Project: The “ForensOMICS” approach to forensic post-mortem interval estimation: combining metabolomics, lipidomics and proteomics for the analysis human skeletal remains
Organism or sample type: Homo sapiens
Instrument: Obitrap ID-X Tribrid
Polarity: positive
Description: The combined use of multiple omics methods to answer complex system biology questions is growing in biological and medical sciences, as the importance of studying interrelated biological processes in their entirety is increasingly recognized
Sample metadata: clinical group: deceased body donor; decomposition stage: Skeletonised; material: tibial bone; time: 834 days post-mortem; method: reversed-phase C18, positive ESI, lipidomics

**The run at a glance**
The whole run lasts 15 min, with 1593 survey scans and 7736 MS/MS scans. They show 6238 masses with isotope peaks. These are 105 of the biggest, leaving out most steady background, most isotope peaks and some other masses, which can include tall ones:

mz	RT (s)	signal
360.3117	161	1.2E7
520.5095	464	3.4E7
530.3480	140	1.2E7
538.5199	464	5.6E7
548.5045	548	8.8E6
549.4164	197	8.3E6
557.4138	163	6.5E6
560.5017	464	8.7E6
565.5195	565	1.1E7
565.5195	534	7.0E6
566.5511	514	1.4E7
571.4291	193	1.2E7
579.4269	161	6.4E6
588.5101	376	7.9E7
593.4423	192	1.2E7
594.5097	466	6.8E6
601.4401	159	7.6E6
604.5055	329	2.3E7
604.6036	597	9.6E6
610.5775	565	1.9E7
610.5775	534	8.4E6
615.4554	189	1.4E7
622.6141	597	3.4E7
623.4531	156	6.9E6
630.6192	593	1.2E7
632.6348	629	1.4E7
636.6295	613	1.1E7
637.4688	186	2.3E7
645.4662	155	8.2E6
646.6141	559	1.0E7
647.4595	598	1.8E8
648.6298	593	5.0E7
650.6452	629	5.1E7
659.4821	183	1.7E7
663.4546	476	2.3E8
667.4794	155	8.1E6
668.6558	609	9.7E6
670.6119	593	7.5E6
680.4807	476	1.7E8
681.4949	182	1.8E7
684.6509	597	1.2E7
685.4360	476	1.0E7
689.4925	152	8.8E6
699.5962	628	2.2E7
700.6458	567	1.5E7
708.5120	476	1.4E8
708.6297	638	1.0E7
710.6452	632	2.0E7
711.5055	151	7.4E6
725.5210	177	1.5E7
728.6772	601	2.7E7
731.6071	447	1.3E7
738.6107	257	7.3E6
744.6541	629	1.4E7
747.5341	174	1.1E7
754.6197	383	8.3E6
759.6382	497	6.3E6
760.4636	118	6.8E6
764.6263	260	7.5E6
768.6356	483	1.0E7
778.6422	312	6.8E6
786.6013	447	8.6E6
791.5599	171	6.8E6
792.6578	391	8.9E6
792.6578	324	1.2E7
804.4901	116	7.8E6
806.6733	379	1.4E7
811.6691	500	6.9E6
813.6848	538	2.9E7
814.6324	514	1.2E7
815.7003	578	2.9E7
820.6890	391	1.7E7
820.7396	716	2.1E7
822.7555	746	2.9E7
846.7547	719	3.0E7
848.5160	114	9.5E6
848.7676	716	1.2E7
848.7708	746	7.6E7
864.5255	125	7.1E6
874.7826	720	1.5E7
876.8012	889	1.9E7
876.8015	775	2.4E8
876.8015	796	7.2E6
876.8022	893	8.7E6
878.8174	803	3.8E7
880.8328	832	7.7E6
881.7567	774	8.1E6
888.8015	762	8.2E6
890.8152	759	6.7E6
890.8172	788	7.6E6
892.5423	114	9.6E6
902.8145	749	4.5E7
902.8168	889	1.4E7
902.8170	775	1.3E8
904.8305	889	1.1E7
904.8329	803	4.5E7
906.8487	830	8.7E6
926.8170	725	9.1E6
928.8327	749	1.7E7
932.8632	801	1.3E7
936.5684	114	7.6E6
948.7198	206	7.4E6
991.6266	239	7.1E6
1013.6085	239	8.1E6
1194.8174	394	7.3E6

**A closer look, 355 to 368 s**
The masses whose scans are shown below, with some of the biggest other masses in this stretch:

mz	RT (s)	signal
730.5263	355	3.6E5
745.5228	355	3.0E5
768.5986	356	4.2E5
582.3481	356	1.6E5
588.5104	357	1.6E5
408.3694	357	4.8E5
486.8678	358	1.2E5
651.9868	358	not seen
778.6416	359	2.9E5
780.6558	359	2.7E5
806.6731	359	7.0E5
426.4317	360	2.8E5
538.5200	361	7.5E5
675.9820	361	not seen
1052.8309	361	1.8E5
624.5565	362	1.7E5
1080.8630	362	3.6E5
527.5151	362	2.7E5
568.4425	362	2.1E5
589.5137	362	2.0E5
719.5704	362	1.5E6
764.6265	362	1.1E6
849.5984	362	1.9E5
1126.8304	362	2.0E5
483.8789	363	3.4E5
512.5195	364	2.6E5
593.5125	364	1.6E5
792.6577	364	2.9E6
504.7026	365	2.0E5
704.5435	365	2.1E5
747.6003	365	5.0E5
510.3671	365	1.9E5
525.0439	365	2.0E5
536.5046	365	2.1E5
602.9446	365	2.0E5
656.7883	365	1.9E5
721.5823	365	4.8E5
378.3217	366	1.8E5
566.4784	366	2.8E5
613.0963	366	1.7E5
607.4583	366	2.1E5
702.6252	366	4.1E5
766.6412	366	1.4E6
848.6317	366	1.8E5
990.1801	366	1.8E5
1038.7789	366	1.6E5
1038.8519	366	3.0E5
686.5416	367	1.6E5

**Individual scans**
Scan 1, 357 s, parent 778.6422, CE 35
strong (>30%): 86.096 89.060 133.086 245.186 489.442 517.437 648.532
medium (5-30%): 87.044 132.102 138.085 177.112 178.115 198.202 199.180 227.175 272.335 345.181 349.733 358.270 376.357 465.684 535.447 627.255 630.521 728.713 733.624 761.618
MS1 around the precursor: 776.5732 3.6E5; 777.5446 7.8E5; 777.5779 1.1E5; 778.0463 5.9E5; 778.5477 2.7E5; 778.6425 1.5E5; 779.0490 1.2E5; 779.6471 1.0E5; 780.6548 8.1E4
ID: Small ions: 132.102 C6H14NO2+, 89.060 C4H9O2+, 87.044 C4H7O2+, 86.096 C5H12N+. The spectrum may be mixed.

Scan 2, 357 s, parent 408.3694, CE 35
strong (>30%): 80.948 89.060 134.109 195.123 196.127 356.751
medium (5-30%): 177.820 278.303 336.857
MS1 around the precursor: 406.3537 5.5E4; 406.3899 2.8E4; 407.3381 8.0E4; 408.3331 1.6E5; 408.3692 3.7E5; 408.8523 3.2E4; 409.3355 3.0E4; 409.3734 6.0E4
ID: Tentative composition C22H50NO5+. A better scan would help confirm this.

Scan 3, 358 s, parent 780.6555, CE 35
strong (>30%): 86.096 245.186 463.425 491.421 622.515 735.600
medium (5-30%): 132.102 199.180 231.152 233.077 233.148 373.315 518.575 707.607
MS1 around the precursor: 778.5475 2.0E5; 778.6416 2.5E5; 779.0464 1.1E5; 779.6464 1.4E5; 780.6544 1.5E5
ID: Small ions: 132.102 C6H14NO2+, 86.096 C5H12N+.

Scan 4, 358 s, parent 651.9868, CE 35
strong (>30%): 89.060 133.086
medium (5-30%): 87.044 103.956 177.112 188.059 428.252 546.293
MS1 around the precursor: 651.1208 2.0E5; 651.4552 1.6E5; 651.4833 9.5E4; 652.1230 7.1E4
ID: Small ions: 89.060 C4H9O2+, 87.044 C4H7O2+.

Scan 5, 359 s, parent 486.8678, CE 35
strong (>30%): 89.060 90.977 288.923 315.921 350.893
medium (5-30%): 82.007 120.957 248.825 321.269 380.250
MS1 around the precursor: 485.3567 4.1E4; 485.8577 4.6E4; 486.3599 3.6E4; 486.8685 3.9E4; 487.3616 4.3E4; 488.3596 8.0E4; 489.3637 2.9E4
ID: Likely inorganic or metal-containing ion. The spectrum may be mixed.

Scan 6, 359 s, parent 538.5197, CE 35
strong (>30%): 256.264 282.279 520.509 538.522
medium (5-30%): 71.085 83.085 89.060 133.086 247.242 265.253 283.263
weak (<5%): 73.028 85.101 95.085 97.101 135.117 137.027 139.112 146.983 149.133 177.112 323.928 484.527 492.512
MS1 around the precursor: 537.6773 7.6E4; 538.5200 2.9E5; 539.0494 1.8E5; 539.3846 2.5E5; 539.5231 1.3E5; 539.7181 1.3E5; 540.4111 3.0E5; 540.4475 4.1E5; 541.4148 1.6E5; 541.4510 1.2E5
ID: Ion C34H68NO3+, likely [M+H]+ of C34H67NO3; structure open. Likely class: Sphingolipids.
Structure candidates for C34H67NO3 [M+H]+, most likely first:
  N-palmitoyl-3-ketodihydrosphingosine, CCCCCCCCCCCCCCCC(=O)NC(CO)C(=O)CCCCCCCCCCCCCCC: 12%
  none of these: 88%
Peaks:
  71.085: C5H11+
  83.085: C6H11+
  85.101: C6H13+
  95.085: C7H11+
  97.101: C7H13+
  135.117: C10H15+
  149.133: C11H17+
  247.242: C18H31+
  256.264: C16H34NO+
  265.253: C18H33O+
  282.279: C18H36NO+
  283.263: C18H35O2+
  520.509: C34H66NO2+
  538.522: C34H68NO3+ (precursor)

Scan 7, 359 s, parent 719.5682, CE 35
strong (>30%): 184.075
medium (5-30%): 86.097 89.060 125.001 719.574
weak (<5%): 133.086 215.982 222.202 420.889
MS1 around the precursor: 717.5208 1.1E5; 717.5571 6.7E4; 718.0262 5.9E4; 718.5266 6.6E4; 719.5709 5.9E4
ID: Tentative composition C39H80N2O7P+. A better scan would help confirm this.

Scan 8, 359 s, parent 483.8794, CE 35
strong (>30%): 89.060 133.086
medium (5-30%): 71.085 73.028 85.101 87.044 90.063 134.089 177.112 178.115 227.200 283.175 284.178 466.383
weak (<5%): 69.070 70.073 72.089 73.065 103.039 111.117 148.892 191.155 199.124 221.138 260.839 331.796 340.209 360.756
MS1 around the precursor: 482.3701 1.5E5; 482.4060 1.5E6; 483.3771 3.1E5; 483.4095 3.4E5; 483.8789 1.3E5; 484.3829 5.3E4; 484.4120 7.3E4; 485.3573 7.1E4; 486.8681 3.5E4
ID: Small ions: 89.060 C4H9O2+, 87.044 C4H7O2+, 85.101 C6H13+, 73.028 C3H5O2+, 71.085 C5H11+. The spectrum may be mixed.

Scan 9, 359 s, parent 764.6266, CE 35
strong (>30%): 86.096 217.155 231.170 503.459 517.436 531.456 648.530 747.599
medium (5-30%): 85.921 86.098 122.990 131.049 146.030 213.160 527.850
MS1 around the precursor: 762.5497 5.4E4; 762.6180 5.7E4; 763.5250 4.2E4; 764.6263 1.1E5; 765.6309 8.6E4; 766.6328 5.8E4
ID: Tentative composition C43H82N5O6+.
Peaks:
  86.096: C5H12N+
  131.049: C9H7O+
  213.160: C11H21N2O2+
  217.155: C10H21N2O3+
  231.170: C11H23N2O3+
  517.436: C32H57N2O3+
  648.530: C38H70N3O5+
  747.599: C43H79N4O6+

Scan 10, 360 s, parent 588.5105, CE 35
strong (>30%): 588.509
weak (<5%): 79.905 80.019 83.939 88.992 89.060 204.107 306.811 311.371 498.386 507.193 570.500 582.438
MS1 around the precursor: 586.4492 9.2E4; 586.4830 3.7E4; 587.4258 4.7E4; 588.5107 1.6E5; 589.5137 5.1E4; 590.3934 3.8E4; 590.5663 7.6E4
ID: Ion formula C36H66N3O3+; adduct and structure open. A better scan would help confirm this.

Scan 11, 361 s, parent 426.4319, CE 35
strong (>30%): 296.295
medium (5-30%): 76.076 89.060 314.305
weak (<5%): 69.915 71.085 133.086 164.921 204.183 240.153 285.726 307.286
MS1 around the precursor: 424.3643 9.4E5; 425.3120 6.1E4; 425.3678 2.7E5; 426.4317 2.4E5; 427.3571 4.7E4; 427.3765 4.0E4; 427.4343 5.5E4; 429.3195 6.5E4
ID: Ranked ion formulas (unconfirmed): C27H56NO2+, score 0.43. Small ions: 89.060 C4H9O2+, 76.076 C3H10NO+.

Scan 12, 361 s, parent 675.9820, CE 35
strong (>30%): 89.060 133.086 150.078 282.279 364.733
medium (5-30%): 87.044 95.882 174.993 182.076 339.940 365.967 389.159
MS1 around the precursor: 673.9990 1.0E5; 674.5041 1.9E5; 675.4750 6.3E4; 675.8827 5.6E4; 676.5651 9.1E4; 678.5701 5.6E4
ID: Small ions: 150.078 C6H8N5+, 89.060 C4H9O2+, 87.044 C4H7O2+.

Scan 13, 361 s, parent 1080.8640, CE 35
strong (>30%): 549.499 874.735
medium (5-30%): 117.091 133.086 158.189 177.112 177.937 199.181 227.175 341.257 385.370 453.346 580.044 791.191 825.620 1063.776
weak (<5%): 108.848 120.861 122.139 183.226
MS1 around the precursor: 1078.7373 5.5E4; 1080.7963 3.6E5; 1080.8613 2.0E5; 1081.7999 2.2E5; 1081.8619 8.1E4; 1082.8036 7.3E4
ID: Small ions: 117.091 C6H13O2+. The spectrum may be mixed.

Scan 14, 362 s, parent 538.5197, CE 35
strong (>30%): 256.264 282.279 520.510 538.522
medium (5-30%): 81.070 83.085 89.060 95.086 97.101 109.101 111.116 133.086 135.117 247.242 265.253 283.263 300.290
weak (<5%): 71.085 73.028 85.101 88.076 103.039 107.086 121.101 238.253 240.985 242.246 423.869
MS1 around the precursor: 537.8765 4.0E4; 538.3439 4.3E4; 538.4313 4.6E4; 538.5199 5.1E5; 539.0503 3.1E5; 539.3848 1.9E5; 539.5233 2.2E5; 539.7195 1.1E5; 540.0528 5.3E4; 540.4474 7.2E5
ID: Ion C34H68NO3+, likely [M+H]+ of C34H67NO3; structure open. Likely class: Sphingolipids.
Structure candidates for C34H67NO3 [M+H]+, most likely first:
  N-palmitoyl-3-ketodihydrosphingosine, CCCCCCCCCCCCCCCC(=O)NC(CO)C(=O)CCCCCCCCCCCCCCC: 12%
  none of these: 88%
Peaks:
  71.085: C5H11+
  81.070: C6H9+
  83.085: C6H11+
  85.101: C6H13+
  88.076: C4H10NO+
  95.086: C7H11+
  97.101: C7H13+
  107.086: C8H11+
  109.101: C8H13+
  111.116: C8H15+
  121.101: C9H13+
  135.117: C10H15+
  238.253: C16H32N+
  247.242: C18H31+
  256.264: C16H34NO+
  265.253: C18H33O+
  282.279: C18H36NO+
  283.263: C18H35O2+
  300.290: C18H38NO2+
  520.510: C34H66NO2+
  538.522: C34H68NO3+ (precursor)

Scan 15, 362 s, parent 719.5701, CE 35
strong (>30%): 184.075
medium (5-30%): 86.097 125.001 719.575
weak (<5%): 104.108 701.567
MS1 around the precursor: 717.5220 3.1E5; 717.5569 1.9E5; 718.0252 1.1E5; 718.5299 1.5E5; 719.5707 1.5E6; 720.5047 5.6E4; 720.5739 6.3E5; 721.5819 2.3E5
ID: Tentative composition C39H80N2O7P+. A better scan would help confirm this.

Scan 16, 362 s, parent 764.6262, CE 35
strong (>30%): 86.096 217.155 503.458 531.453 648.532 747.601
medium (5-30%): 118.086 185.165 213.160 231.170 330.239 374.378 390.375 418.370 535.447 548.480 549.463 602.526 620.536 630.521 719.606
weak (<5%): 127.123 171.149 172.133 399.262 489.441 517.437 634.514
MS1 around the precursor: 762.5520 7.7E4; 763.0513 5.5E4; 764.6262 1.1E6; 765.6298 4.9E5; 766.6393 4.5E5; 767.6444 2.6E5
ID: Tentative composition C43H82N5O6+.
Peaks:
  86.096: C5H12N+
  118.086: C5H12NO2+
  127.123: C7H15N2+
  171.149: C9H19N2O+
  172.133: C9H18NO2+
  185.165: C10H21N2O+
  213.160: C11H21N2O2+
  217.155: C10H21N2O3+
  231.170: C11H23N2O3+
  330.239: C16H32N3O4+
  374.378: C26H48N+
  503.458: C32H59N2O2+
  531.453: C33H59N2O3+
  535.447: C32H59N2O4+
  549.463: C33H61N2O4+
  602.526: C37H68N3O3+
  620.536: C37H70N3O4+
  630.521: C38H68N3O4+
  719.606: C42H79N4O5+
  747.601: C43H79N4O6+

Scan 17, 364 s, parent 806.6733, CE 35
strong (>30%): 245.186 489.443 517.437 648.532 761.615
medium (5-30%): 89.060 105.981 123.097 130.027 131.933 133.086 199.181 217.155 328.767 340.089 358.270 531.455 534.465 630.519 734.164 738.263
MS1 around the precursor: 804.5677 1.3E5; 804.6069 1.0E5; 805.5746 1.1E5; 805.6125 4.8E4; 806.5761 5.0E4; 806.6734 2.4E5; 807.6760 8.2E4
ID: Precursor loses C2H7N to 761.615. Small ions: 89.060 C4H9O2+.

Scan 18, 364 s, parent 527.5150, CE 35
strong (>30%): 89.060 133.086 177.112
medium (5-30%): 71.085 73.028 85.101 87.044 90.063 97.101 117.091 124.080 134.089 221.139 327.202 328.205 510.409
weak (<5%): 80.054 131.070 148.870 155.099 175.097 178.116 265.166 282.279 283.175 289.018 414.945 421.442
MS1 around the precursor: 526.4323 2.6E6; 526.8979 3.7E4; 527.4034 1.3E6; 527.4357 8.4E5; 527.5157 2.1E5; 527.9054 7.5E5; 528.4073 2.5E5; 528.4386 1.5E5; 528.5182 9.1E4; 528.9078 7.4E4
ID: Small ions: 117.091 C6H13O2+, 97.101 C7H13+, 89.060 C4H9O2+, 87.044 C4H7O2+, 85.101 C6H13+, 73.028 C3H5O2+, 71.085 C5H11+. The spectrum may be mixed.

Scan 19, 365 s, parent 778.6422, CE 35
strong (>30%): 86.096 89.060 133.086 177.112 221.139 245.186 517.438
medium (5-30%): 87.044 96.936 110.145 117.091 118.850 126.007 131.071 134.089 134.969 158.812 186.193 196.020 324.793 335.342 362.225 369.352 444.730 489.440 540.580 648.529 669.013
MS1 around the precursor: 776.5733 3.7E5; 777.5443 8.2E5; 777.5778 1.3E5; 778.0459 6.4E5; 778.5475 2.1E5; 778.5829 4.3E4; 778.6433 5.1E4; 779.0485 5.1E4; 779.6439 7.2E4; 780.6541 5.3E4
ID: Small ions: 131.071 C6H11O3+, 117.091 C6H13O2+, 89.060 C4H9O2+, 87.044 C4H7O2+, 86.096 C5H12N+. The spectrum may be mixed.

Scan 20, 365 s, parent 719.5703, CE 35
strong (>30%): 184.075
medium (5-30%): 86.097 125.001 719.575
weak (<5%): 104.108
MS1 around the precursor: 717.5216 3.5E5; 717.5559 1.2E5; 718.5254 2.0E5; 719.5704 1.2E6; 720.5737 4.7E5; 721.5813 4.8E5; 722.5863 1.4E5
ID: Ion C39H80N2O7P+, likely [M+H]+ of C39H79N2O7P; structure open. A better scan would help confirm this.
Peaks:
  86.097: C5H12N+
  125.001: C2H6O4P+
  184.075: C12H10NO+
  719.575: C39H80N2O7P+ (precursor)

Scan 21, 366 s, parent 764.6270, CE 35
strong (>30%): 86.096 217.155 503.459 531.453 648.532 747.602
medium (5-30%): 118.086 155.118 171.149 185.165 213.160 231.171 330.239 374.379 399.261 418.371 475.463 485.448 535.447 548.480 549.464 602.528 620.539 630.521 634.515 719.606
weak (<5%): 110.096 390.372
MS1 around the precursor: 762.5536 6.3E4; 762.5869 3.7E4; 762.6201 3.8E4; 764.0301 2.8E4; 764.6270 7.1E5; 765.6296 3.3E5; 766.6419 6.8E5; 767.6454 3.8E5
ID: Tentative composition C43H82N5O6+.
Peaks:
  86.096: C5H12N+
  110.096: C7H12N+
  118.086: C5H12NO2+
  155.118: C8H15N2O+
  171.149: C9H19N2O+
  185.165: C10H21N2O+
  213.160: C11H21N2O2+
  217.155: C10H21N2O3+
  231.171: C11H23N2O3+
  330.239: C16H32N3O4+
  374.379: C26H48N+
  390.372: C26H48NO+
  399.261: C19H35N4O5+
  475.463: C31H59N2O+
  485.448: C32H57N2O+
  503.459: C32H59N2O2+
  531.453: C33H59N2O3+
  535.447: C32H59N2O4+
  634.515: C37H68N3O5+
  719.606: C42H79N4O5+

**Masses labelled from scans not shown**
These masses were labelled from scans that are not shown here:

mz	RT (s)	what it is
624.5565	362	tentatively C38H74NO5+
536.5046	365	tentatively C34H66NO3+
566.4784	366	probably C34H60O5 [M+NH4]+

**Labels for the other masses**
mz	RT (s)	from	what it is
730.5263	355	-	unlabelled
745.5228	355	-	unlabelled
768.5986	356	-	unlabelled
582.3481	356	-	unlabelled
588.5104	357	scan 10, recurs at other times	probably C36H66N3O3+ (perhaps background, or a peak's tail)
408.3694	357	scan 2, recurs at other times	tentatively C22H50NO5+ (perhaps background, or a peak's tail)
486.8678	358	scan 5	probably an inorganic or metal-containing ion
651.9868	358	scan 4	unlabelled
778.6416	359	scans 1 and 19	unlabelled
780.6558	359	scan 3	unlabelled
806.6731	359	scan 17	unlabelled
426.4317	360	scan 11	unlabelled
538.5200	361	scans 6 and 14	probably C34H67NO3 [M+H]+
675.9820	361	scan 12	unlabelled
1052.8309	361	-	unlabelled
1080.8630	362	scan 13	unlabelled
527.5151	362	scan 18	unlabelled
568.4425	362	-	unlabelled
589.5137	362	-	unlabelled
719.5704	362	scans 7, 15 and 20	probably C39H79N2O7P [M+H]+
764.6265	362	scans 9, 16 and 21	tentatively C43H82N5O6+
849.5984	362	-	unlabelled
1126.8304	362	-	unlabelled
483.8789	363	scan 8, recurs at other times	unlabelled (perhaps background, or a peak's tail)
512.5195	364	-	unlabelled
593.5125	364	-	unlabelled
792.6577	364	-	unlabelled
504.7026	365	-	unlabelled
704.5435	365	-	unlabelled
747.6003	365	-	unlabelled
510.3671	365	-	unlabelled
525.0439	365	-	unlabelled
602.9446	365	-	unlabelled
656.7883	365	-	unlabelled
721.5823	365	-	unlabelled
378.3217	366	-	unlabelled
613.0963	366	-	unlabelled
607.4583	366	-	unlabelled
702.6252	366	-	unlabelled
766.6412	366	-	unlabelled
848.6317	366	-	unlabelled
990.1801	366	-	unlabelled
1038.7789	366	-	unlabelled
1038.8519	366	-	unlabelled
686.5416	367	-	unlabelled